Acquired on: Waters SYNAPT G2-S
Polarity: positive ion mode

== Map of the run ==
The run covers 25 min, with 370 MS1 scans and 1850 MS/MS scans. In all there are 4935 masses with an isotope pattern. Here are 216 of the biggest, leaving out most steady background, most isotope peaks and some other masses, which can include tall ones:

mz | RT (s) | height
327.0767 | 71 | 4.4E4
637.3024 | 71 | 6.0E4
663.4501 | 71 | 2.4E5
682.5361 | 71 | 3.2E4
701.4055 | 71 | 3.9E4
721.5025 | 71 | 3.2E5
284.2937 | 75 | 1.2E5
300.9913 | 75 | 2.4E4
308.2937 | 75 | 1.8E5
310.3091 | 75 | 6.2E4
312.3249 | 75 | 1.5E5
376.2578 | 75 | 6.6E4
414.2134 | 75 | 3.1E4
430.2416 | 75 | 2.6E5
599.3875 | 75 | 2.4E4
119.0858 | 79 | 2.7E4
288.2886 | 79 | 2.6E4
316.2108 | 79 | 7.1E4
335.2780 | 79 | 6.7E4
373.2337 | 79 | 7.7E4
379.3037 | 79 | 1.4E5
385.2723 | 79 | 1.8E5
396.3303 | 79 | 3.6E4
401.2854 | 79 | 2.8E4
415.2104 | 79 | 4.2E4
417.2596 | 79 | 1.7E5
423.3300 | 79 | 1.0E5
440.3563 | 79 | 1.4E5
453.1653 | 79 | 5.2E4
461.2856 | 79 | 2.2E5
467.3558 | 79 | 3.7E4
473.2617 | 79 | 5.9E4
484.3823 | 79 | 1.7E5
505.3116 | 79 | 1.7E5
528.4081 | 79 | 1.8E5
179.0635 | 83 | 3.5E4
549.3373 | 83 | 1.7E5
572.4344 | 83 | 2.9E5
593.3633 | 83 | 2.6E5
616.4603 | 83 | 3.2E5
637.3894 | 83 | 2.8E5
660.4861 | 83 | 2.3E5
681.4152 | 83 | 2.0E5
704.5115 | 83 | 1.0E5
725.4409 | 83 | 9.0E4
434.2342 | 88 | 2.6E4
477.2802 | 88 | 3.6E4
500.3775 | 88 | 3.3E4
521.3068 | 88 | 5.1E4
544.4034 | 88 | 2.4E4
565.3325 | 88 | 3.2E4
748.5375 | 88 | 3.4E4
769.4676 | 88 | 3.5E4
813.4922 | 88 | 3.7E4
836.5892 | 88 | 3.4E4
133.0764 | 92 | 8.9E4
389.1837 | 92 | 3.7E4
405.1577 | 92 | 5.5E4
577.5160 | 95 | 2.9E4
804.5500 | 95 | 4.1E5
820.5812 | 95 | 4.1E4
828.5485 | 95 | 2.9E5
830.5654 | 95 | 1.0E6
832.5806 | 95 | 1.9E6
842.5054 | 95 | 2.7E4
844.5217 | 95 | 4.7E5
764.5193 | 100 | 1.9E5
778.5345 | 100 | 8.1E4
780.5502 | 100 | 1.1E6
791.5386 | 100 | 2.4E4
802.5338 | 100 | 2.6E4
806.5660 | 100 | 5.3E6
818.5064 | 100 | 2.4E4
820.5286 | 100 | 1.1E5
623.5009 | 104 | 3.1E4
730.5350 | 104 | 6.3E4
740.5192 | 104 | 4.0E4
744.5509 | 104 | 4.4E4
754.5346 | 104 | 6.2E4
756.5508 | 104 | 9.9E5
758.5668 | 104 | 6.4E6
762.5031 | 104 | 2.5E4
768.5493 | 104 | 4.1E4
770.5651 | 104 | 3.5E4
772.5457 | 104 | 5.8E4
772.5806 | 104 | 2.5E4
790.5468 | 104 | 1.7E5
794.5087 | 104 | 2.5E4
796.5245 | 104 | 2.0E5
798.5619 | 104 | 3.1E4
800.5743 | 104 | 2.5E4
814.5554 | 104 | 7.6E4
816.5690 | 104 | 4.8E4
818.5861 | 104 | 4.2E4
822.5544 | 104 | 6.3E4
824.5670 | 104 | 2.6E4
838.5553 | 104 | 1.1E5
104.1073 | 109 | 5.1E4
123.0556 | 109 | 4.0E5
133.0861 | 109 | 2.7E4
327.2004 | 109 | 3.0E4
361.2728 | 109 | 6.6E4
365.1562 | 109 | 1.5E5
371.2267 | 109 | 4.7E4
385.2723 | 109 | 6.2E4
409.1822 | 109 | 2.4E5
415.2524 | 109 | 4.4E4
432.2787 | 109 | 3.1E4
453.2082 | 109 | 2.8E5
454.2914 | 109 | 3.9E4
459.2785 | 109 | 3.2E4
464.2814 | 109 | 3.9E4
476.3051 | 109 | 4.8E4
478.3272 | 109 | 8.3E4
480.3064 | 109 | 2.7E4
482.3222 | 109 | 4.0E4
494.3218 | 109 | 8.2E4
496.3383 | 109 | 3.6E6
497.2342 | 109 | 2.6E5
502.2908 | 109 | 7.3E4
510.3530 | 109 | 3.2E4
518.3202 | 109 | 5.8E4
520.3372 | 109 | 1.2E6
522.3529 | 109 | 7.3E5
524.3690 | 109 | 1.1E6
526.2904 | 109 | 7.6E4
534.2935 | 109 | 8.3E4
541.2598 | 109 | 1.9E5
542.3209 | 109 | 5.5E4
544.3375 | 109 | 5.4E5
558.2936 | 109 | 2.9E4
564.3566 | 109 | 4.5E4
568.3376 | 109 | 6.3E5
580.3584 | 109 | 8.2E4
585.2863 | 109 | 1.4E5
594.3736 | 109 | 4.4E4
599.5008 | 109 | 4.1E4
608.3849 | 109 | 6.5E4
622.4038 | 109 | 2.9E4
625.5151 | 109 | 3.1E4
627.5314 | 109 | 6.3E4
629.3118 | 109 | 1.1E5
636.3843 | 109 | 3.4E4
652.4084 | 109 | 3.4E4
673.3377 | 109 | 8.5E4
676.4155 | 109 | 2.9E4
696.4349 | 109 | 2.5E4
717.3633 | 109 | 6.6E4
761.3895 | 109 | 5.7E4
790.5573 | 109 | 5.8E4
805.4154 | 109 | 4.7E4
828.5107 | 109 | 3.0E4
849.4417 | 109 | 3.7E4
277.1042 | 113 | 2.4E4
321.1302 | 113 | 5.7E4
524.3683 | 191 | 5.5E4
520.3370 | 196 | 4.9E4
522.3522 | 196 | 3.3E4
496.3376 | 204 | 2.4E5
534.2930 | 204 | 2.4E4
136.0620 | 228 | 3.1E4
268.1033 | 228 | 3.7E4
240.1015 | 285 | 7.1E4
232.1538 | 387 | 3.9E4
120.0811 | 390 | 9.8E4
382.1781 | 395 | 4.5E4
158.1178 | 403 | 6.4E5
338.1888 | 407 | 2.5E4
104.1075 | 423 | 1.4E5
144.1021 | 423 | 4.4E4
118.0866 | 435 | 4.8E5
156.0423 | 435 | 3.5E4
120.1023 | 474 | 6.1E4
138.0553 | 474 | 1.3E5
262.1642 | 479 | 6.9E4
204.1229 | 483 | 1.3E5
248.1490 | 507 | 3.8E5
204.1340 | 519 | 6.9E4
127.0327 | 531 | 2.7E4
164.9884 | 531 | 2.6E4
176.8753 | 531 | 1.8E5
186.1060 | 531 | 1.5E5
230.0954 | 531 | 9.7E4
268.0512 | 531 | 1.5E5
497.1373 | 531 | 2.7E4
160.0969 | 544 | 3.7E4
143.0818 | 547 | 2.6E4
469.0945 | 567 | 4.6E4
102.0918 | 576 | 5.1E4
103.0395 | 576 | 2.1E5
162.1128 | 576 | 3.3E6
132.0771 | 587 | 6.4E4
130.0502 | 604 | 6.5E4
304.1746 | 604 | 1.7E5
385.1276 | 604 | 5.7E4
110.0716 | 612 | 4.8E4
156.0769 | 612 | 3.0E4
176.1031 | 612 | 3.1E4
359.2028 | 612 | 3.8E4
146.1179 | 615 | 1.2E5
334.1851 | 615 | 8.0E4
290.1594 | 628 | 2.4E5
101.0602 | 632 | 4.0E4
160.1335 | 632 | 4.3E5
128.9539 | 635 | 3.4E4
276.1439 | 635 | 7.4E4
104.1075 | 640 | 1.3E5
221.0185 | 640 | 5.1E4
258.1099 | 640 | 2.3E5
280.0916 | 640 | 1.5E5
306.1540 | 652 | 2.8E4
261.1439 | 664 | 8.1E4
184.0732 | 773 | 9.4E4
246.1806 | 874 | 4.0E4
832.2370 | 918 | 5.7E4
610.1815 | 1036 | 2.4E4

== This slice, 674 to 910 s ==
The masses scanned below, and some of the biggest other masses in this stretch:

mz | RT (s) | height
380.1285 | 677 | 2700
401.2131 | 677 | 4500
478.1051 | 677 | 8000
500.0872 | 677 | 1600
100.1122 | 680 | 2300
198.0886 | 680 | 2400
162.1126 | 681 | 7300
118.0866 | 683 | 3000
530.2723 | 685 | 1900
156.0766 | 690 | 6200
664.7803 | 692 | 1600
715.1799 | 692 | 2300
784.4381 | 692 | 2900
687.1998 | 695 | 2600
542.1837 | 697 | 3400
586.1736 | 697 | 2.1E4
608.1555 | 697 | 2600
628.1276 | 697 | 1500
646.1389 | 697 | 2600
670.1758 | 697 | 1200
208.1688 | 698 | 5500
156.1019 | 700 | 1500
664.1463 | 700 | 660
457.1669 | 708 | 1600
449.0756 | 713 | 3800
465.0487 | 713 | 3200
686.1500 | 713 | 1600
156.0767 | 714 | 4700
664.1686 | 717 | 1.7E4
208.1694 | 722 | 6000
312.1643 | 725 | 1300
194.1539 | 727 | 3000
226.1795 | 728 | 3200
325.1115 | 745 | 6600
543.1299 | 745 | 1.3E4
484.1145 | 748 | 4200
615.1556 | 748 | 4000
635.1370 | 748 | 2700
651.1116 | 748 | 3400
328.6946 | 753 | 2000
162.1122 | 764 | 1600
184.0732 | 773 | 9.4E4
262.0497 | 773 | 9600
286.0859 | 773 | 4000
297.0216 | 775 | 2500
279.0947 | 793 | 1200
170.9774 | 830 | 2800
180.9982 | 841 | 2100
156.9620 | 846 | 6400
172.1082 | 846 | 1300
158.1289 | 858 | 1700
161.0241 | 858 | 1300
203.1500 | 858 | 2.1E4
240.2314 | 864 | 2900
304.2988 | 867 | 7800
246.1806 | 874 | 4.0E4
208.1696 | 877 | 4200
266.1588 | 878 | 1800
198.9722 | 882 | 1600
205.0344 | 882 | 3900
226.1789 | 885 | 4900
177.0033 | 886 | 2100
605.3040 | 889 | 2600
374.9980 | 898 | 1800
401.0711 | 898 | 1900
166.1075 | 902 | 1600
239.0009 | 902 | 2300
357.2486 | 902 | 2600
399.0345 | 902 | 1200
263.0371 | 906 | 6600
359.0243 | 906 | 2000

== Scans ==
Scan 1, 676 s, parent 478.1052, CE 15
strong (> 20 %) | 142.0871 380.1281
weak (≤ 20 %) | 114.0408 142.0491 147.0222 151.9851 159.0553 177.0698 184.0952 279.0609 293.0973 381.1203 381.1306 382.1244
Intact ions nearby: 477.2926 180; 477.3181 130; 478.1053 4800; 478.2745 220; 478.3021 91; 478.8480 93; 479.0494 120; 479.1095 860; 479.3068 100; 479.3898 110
Neutral losses: H3PO4 to 380.1281. Small ions: 142.0871 C7H12NO2+. No formula scored well. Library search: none.

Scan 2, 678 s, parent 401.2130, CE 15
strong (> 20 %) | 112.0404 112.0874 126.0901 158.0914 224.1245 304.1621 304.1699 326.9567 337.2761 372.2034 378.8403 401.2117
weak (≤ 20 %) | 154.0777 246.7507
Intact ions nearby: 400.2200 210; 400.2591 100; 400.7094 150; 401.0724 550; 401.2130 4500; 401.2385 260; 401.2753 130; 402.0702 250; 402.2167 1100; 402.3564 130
Small ions: 112.0404 C5H6NO2+. No formula scored well. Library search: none.

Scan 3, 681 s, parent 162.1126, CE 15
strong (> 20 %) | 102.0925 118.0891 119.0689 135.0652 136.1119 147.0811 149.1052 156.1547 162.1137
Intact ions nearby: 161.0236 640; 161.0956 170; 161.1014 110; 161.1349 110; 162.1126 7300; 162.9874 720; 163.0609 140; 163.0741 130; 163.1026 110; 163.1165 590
Ion formula C7H16NO3+; adduct and structure open. This scan alone may not settle the call. Some main peaks are unassigned, so the spectrum may be mixed.

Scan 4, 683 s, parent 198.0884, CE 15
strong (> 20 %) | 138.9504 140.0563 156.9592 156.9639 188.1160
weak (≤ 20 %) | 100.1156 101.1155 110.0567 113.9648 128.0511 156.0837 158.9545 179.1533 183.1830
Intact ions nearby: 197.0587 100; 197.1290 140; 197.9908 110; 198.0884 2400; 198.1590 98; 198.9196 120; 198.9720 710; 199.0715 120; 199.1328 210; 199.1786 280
Likely inorganic or metal-containing ion. This scan alone may not settle the call. (p = 0.78)

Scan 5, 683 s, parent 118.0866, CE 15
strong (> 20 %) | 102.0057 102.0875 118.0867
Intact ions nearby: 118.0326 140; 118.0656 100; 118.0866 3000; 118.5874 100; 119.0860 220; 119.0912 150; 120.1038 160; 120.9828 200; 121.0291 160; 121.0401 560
Ion formula probably C5H12NO2+. May be an in-source fragment. Some main peaks are unassigned, so the spectrum may be mixed.

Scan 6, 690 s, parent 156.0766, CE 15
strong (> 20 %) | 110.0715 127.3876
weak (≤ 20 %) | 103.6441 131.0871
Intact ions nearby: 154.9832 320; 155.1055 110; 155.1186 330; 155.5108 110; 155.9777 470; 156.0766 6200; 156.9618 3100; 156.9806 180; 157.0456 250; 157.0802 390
Likely formula C6H9N3O2 ([M+H]+, ion C6H10N3O2+). This scan alone may not settle the call. (p = 0.78).
Peak assignments:
m/z 110.0715 C5H8N3+ (CH2O2 lost)
Candidates for C6H9N3O2 [M+H]+, with the chance of each:
histidine, NC(Cc1c[nH]cn1)C(=O)O 30%
none of these 70%

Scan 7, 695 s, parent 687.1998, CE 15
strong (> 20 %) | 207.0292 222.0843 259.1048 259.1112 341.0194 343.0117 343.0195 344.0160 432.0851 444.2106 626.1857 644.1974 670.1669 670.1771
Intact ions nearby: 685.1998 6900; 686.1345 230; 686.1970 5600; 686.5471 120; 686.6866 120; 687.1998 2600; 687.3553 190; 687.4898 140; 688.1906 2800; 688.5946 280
Neutral losses: NH3 to 670.1771, HNCO to 644.1974. Tentative formulas, best first: C24H39N4O17S+, score 0.08. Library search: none.

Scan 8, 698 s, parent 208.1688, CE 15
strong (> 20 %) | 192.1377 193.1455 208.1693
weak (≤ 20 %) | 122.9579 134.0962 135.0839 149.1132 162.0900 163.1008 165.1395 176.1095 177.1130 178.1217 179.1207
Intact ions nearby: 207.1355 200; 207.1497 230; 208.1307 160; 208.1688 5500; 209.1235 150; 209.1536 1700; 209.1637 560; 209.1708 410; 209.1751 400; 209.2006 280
Ion formula probably C13H22NO+. (p = 0.63).
Peak assignments:
m/z 134.0962 C9H12N+ (C4H10O lost)
m/z 178.1217 C11H16NO+ (C2H6 lost)
m/z 192.1377 C12H18NO+ (CH4 lost)
m/z 193.1455 C12H19NO+•
m/z 208.1693 C13H22NO+ (precursor)
Candidates for C13H21NO [M+H]+, with the chance of each:
3,6-ditert-butyl-1H-pyridin-2-one, CC(C)(C)c1ccc(C(C)(C)C)c(=O)[nH]1 10%
none of these 90%

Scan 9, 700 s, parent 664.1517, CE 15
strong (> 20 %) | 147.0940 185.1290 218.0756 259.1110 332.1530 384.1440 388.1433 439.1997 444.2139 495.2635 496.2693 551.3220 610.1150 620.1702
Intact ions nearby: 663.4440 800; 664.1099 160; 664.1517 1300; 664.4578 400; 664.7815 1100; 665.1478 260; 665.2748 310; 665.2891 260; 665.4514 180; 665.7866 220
No formula scored well. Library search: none. The spectrum may be mixed.

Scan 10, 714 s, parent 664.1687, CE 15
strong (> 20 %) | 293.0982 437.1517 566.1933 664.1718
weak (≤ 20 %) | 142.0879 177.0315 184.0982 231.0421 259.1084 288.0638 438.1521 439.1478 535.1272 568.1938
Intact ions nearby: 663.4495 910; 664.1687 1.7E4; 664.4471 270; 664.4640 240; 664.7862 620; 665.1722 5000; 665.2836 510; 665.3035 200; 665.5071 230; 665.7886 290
Neutral losses: H3PO4 to 566.1933, C5H7NO3 to 535.1272. Tentative formulas, best first: C37H31NO9P+, score 0.27. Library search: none.

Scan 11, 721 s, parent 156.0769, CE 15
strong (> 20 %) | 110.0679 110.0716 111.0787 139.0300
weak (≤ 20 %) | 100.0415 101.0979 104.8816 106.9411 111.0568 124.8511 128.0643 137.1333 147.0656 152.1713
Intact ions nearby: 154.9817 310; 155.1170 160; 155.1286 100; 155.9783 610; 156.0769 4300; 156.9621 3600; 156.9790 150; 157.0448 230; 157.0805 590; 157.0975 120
Ion formula C6H10N3O2+; adduct and structure open. This scan alone may not settle the call.

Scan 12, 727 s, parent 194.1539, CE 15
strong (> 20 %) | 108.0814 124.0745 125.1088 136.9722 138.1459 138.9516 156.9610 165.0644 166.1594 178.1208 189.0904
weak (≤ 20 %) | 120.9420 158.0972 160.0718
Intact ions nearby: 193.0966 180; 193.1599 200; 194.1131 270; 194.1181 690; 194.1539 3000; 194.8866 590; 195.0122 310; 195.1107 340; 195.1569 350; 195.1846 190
Neutral losses: CO to 166.1594. Small ions: 166.1594 C11H20N+, 108.0814 C7H10N+. No formula scored well. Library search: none.

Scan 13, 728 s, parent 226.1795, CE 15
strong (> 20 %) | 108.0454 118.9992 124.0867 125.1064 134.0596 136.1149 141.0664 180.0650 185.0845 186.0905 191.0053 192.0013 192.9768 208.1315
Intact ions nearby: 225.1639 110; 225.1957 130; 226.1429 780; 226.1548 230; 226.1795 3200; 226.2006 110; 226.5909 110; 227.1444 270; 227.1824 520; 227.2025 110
Ion formula probably C13H24NO2+. Some main peaks are unassigned, so the spectrum may be mixed. The spectrum may be mixed.

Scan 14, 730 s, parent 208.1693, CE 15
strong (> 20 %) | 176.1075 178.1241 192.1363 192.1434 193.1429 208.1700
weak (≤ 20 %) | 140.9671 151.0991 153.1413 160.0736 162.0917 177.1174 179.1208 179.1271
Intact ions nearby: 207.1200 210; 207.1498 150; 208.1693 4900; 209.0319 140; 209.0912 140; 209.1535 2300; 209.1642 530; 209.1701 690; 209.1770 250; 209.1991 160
Ion formula probably C13H22NO+. This scan alone may not settle the call. Some main peaks are unassigned, so the spectrum may be mixed.

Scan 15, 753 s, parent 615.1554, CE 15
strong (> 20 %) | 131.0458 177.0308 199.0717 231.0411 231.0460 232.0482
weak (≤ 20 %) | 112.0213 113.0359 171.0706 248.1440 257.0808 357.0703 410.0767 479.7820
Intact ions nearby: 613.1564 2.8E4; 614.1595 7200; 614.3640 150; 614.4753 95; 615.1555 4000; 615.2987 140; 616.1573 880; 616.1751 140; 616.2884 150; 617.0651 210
No formula scored well. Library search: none.

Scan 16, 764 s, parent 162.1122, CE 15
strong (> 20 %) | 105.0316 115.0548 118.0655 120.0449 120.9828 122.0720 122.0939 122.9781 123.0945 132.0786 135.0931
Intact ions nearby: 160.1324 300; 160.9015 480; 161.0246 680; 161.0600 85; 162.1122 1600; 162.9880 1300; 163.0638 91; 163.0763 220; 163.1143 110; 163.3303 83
Ion formula probably C7H16NO3+. Some main peaks are unassigned, so the spectrum may be mixed.

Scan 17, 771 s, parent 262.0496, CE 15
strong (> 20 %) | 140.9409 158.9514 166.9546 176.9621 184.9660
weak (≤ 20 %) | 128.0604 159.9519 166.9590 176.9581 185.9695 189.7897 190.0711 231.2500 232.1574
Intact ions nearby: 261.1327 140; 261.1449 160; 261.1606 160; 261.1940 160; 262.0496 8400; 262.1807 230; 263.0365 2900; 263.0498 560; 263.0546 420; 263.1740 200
Likely inorganic or metal-containing ion. (p = 0.80)

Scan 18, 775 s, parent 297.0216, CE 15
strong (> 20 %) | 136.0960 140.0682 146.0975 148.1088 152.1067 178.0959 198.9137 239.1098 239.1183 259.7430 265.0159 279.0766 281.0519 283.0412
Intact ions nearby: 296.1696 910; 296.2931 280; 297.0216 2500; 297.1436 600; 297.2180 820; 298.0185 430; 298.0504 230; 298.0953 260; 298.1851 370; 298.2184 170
No formula scored well. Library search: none. The spectrum may be mixed.

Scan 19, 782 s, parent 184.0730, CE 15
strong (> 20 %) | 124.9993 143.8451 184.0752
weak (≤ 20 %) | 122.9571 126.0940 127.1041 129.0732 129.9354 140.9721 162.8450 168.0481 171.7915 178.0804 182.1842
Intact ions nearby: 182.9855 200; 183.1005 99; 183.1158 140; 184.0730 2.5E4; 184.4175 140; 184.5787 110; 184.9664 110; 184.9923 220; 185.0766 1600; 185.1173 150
Ion formula probably C5H15NO4P+. (p = 0.69).
Peak assignments:
m/z 124.9993 C2H6O4P+ (C3H9N lost)
m/z 184.0752 C5H15NO4P+ (precursor)
Candidates for C5H14NO4P [M+H]+, with the chance of each:
Phosphocholine, C[N+](C)(C)CCOP(=O)([O-])O 11%
none of these 89%

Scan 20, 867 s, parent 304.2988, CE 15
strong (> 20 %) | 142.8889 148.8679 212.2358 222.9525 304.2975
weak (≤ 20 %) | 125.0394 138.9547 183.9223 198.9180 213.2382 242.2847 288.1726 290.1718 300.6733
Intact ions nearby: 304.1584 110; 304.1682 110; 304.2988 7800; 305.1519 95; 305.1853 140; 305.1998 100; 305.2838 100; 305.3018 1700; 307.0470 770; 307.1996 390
No formula scored well. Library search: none.

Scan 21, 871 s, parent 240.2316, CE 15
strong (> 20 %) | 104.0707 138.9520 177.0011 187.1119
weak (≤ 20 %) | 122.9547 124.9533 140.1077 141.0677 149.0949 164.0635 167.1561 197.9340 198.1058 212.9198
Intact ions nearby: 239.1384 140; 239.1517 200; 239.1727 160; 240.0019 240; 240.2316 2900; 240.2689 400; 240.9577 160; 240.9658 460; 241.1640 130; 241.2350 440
Small ions: 140.1077 C8H14NO+. No formula scored well. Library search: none.

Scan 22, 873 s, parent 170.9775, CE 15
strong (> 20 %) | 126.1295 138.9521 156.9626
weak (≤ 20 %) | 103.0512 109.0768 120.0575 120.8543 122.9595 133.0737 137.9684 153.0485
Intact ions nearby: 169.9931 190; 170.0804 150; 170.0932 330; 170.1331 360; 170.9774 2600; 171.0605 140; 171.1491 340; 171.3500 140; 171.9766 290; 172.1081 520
Likely inorganic or metal-containing ion. (p = 0.80)

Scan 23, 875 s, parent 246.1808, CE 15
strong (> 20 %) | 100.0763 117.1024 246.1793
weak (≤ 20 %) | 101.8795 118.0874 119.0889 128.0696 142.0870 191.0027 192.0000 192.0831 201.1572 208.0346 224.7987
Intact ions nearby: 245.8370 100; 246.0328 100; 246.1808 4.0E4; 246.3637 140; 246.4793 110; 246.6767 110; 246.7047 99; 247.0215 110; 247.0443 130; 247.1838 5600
Small ions: 142.0870 C7H12NO2+, 118.0874 C5H12NO2+, 117.1024 C5H13N2O+. Tentative formulas, best first: C11H24N3O3+, score 0.23. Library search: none.

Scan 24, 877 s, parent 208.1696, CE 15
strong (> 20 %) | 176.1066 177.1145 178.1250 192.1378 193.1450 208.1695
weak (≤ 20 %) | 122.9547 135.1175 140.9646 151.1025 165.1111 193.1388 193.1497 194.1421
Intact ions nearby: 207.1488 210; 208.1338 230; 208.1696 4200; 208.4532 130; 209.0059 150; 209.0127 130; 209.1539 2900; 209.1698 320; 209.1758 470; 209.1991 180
Ion formula probably C13H22NO+.

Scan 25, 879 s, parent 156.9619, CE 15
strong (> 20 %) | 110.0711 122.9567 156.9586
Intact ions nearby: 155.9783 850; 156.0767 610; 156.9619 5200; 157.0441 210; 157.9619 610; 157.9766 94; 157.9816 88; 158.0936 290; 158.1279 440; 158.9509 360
Ion formula probably C2H5O4S2+. This scan alone may not settle the call.

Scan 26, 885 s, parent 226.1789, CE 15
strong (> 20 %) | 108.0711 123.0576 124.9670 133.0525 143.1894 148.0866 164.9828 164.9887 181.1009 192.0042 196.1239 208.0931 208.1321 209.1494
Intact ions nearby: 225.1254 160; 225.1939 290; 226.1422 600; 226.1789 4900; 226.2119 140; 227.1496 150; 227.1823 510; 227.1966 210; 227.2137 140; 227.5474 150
Ion formula probably C13H24NO2+. Some main peaks are unassigned, so the spectrum may be mixed.

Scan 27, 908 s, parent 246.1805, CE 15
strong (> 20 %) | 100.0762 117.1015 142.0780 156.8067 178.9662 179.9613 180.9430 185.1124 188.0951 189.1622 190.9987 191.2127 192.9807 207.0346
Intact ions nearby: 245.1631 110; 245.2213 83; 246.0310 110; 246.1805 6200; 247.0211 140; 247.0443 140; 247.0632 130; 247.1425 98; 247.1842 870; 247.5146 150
Small ions: 117.1015 C5H13N2O+. No formula scored well. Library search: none.

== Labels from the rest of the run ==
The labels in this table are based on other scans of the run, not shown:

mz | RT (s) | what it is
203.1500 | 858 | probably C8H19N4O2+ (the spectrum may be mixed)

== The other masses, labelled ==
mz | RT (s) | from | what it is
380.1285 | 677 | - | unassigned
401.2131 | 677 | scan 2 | unassigned
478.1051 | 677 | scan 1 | unassigned
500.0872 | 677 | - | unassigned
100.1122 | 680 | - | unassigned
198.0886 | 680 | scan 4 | probably an inorganic or metal-containing ion
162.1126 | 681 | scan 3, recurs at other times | probably C7H16NO3+ (the spectrum may be mixed) (perhaps background, or a peak's tail)
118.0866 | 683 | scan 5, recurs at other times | tentatively C5H12NO2+ (the spectrum may be mixed) (perhaps background, or a peak's tail)
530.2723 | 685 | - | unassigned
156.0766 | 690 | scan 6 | probably C6H9N3O2 [M+H]+
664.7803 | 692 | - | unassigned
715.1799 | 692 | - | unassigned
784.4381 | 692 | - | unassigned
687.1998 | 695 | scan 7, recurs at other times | unassigned (perhaps background, or a peak's tail)
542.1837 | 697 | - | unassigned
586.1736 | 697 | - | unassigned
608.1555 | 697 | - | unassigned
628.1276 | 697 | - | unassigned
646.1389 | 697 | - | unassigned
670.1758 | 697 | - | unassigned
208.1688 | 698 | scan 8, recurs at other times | tentatively C13H22NO+ (perhaps background, or a peak's tail)
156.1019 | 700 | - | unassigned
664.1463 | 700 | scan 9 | unassigned
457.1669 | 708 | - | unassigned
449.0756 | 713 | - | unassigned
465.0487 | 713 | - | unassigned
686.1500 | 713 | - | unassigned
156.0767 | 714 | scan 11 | probably C6H10N3O2+
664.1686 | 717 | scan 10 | unassigned
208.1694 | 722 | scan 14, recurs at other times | tentatively C13H22NO+ (the spectrum may be mixed) (perhaps background, or a peak's tail)
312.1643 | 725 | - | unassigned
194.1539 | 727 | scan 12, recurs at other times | unassigned (perhaps background, or a peak's tail)
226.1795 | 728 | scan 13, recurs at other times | tentatively C13H24NO2+ (the spectrum may be mixed) (perhaps background, or a peak's tail)
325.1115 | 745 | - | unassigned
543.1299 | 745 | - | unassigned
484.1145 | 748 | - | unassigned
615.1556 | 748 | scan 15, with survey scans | probably an isotope peak of 613.1564
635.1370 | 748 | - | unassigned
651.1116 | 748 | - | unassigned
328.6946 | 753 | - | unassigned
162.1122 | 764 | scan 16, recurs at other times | tentatively C7H16NO3+ (the spectrum may be mixed) (perhaps background, or a peak's tail)
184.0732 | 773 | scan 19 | tentatively C5H15NO4P+
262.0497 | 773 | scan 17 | probably an inorganic or metal-containing ion
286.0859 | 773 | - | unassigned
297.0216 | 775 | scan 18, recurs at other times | unassigned (perhaps background, or a peak's tail)
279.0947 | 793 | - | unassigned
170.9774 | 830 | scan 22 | probably an inorganic or metal-containing ion
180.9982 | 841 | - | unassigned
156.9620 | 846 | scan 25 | tentatively C2H5O4S2+
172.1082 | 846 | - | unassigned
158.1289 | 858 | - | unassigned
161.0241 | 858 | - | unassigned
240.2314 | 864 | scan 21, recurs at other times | unassigned (perhaps background, or a peak's tail)
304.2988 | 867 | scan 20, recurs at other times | unassigned (perhaps background, or a peak's tail)
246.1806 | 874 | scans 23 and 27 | unassigned
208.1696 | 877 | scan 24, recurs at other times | tentatively C13H22NO+ (perhaps background, or a peak's tail)
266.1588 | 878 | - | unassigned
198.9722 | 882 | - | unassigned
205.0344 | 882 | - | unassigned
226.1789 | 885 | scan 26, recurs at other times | tentatively C13H24NO2+ (the spectrum may be mixed) (perhaps background, or a peak's tail)
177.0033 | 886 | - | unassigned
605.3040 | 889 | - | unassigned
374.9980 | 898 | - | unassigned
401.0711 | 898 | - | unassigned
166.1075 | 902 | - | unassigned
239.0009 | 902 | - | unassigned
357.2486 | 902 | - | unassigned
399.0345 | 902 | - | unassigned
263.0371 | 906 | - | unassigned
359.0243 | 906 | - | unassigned